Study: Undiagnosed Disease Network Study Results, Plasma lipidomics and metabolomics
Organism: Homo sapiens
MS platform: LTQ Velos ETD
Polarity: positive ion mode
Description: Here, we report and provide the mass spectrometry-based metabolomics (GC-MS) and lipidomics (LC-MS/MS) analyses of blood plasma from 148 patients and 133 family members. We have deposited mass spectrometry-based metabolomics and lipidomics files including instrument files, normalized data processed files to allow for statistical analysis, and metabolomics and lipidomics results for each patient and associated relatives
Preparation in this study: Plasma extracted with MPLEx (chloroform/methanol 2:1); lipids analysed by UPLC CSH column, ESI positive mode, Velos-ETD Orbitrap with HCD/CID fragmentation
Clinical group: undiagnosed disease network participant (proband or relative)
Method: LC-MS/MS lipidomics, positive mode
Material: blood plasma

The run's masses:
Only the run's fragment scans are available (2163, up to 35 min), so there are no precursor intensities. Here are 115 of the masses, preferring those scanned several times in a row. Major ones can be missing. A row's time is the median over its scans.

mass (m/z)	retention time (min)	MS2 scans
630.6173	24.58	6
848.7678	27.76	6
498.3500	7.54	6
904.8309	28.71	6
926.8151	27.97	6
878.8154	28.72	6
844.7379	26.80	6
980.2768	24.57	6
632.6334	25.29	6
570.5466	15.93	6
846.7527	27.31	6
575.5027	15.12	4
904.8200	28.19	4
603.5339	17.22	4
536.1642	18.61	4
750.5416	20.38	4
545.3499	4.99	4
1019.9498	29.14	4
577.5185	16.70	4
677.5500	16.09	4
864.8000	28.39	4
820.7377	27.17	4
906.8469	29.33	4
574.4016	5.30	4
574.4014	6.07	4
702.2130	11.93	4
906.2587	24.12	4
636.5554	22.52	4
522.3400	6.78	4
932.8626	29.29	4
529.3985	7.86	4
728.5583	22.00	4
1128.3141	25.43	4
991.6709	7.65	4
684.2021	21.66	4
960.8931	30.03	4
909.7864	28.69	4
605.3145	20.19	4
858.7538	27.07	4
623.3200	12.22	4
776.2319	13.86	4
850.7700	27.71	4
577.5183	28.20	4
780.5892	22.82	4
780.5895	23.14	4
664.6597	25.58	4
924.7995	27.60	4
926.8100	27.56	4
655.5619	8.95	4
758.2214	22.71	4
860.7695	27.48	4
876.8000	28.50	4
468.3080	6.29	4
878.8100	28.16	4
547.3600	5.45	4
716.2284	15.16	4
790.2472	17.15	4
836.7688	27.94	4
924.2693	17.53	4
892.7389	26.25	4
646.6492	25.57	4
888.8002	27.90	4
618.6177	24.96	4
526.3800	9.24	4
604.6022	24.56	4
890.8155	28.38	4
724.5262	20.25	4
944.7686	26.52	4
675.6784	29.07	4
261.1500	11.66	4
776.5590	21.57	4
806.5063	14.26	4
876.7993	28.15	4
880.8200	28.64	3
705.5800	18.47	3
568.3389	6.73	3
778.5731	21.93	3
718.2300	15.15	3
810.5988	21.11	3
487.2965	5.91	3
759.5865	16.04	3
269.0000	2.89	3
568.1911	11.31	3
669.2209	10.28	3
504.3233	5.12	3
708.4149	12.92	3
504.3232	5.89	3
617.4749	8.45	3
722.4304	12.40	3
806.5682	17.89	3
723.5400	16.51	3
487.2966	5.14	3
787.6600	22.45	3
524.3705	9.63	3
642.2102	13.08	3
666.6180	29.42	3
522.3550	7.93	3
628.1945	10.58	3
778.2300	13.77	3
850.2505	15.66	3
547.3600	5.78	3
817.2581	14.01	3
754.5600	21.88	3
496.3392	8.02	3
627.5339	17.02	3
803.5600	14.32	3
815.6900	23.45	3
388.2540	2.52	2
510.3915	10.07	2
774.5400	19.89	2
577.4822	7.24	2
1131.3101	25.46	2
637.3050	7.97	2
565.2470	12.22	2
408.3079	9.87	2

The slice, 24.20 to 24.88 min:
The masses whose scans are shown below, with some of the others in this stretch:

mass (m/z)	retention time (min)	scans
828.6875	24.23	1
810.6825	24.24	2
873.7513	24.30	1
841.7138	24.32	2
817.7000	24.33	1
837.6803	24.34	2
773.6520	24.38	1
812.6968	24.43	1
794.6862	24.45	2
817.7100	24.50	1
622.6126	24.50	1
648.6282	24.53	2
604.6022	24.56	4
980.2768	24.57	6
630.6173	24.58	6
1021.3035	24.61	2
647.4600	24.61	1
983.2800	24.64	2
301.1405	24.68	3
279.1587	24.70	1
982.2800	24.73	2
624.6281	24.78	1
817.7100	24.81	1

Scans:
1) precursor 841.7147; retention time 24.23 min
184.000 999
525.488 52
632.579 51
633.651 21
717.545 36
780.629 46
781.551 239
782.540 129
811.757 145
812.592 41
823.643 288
Likely formula C49H97N2O6P ([M+H]+, ion C49H98N2O6P+). A better scan would help confirm this.
Peak formulas, by exact mass: m/z 184.000 C3H7NO6P+

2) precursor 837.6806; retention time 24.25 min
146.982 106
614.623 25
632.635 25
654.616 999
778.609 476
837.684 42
Likely the lipid SM 42:1;O2 (C47H95N2O6P, [M+Na]+).
Peak formulas, by exact mass: m/z 146.982 C2H5NaO4P+; m/z 778.609 C44H86NNaO6P+ loss of C3H9N; m/z 837.684 precursor

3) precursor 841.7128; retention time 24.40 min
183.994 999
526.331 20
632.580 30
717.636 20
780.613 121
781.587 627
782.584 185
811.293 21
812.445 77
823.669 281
Ion formula probably C49H98N2O6P+. A better scan would help confirm this. Some main peaks are unassigned, so the spectrum may be mixed.

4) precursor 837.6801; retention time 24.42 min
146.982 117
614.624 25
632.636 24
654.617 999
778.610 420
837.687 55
Likely the lipid SM 42:1;O2 (C47H95N2O6P, [M+Na]+).
Peak formulas, by exact mass: m/z 146.982 C2H5NaO4P+; m/z 778.610 C44H86NNaO6P+ loss of C3H9N; m/z 837.687 precursor

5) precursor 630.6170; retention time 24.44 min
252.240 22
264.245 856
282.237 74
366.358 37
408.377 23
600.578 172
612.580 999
Ion formula probably C42H80NO2+. A better scan would help confirm this.

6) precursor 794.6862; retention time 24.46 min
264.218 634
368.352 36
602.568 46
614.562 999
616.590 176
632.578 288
Likely formula C48H93NO8 ([M+H-H2O]+, ion C48H92NO7+). A better scan would help confirm this.
Peak formulas, by exact mass: m/z 614.562 C41H74O3+•; m/z 616.590 C37H78NO5+ loss of C11H14O2

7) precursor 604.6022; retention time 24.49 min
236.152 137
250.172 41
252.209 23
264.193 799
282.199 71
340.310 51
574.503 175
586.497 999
The ion is C40H78NO2+. A better scan would help confirm this. Some main peaks are unassigned, so the spectrum may be mixed.

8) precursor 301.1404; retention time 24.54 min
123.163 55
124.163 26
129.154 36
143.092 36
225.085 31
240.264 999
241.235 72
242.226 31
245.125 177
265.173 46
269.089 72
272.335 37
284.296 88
The ion is C16H22NaO4+. Another ion of the same compound would help confirm this. Some main peaks are unassigned, so the spectrum may be mixed.

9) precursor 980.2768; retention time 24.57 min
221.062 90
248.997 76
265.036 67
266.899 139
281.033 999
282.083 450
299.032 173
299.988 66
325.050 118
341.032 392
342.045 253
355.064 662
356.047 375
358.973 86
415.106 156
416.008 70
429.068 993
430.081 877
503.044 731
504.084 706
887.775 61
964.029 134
Likely siloxane background ion. A better scan would help confirm this.

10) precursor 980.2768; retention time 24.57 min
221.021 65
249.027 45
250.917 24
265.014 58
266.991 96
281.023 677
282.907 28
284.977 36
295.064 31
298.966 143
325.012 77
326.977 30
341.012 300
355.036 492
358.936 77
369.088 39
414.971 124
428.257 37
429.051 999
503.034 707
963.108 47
Likely siloxane background ion. A better scan would help confirm this.

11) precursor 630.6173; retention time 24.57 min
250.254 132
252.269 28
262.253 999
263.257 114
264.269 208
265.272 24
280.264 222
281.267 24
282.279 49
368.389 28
A weak lead: Cer 42:2;O2, C42H81NO3, [M+H-H2O]+.
Peak formulas, by exact mass: m/z 250.254 C17H32N+; m/z 262.253 C18H32N+; m/z 264.269 C18H34N+; m/z 280.264 C18H34NO+; m/z 282.279 C18H36NO+

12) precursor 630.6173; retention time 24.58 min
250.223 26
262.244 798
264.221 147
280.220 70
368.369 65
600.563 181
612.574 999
The ion is C42H80NO2+. A better scan would help confirm this. Some main peaks are unassigned, so the spectrum may be mixed.

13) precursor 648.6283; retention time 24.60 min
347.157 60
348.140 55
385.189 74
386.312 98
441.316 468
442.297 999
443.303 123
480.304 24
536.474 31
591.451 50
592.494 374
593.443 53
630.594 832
Ion formula probably C42H82NO3+. A better scan would help confirm this.

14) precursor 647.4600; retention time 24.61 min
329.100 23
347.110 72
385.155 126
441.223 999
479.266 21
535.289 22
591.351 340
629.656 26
The ion is C42H64O3P+. A better scan would help confirm this. Some main peaks are unassigned, so the spectrum may be mixed.

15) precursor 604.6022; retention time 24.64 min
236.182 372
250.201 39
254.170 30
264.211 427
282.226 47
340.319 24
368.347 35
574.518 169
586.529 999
The ion is C40H78NO2+. A better scan would help confirm this. Some main peaks are unassigned, so the spectrum may be mixed.

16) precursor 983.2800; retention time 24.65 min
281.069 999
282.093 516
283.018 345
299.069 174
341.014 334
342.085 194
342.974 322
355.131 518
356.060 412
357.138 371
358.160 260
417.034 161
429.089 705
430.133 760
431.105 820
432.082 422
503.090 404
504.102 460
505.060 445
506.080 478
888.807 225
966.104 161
Ion formula probably C43H52NO25+. The selected precursor is its M+1 isotope peak.

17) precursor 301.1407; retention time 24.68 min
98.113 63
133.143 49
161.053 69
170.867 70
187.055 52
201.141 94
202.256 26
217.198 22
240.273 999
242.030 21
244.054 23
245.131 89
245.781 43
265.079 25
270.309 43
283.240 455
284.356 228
The ion is C16H22NaO4+. Another ion of the same compound would help confirm this. Some main peaks are unassigned, so the spectrum may be mixed.

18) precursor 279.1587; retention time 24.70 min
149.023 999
Likely formula C16H22O4 ([M+H]+, ion C16H23O4+). Class: Benzene and substituted derivatives.
Peak formulas, by exact mass: m/z 149.023 C8H5O3+ loss of C8H18O
Ranked candidates for C16H22O4 [M+H]+: Dibutyl phthalate, CCCCOC(=O)c1ccccc1C(=O)OCCCC 0.27; Diisobutyl phthalate, CC(C)COC(=O)c1ccccc1C(=O)OCC(C)C 0.05; Octyl hydrogen phthalate, CCCCCCCCOC(=O)c1ccccc1C(=O)O 0.05; not listed 0.63

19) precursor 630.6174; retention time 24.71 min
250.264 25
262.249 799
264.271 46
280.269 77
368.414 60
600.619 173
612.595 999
Ion formula probably C42H80NO2+. A better scan would help confirm this. Some main peaks are unassigned, so the spectrum may be mixed.

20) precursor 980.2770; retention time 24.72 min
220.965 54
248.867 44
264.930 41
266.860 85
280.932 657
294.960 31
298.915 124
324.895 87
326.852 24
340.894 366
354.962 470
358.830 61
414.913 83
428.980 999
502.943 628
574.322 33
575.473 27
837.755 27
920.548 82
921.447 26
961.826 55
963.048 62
Likely siloxane background ion. A better scan would help confirm this.

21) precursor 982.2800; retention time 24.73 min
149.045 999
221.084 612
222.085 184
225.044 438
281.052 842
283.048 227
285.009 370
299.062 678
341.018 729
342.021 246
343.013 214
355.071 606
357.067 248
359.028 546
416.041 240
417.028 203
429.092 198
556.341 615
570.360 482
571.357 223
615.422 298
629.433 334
By mass alone: 149.045 C5H9O5+.

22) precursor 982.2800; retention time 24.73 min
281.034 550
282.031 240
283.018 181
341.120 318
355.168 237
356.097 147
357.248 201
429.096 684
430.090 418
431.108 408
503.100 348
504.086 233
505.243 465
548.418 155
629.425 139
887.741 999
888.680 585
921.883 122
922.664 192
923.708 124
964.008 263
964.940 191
Ion formula probably C43H52NO25+. A better scan would help confirm this.
Peak formulas, by exact mass: m/z 283.018 C7H9NO11+•; m/z 341.120 C26H15N+•; m/z 355.168 C25H23O2+; m/z 356.097 C15H18NO9+; m/z 429.096 C25H17O7+; m/z 430.090 C21H18O10+•; m/z 503.100 C30H17NO7+•; m/z 505.243 C27H37O9+

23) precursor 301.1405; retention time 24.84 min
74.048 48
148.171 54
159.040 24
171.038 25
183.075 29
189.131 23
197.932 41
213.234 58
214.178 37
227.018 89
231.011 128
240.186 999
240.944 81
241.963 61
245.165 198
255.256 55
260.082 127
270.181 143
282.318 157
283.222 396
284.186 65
The ion is C16H22NaO4+. Another ion of the same compound would help confirm this. Some main peaks are unassigned, so the spectrum may be mixed.

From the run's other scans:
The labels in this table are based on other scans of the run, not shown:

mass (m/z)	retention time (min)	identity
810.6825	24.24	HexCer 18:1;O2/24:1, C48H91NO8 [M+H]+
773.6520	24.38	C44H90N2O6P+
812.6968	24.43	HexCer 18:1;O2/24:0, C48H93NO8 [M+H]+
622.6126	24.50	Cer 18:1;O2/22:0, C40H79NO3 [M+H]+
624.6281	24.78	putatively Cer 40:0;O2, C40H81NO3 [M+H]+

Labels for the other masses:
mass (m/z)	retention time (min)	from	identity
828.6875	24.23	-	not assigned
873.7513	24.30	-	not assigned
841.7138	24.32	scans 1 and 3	probably C49H97N2O6P [M+H]+
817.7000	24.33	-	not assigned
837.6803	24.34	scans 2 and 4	likely SM 42:1;O2, C47H95N2O6P [M+Na]+
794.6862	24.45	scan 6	probably C48H93NO8 [M+H-H2O]+
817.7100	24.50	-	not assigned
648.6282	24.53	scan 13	tentatively C42H82NO3+
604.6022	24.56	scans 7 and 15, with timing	probably [M+H-H2O]+ of the molecule that gives 622.6126 (Cer 18:1;O2/22:0)
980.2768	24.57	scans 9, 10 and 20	probably a siloxane background ion
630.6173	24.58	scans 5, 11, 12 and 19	tentatively Cer 42:2;O2, C42H81NO3 [M+H-H2O]+
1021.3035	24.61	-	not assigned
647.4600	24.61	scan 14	probably C42H64O3P+ (the spectrum may be mixed)
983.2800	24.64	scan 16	perhaps an isotope peak of C43H52NO25+
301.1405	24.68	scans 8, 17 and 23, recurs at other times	probably C16H22NaO4+ (the spectrum may be mixed) (perhaps background, or a peak's tail)
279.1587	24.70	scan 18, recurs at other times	probably C16H22O4 [M+H]+ (perhaps background, or a peak's tail)
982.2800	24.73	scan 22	tentatively C43H52NO25+
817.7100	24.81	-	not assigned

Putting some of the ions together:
- At 24.50 min, 2 masses probably come from one molecule, Cer 18:1;O2/22:0 (C40H79NO3): 622.6126 [M+H]+ and 604.6022 [M+H-H2O]+.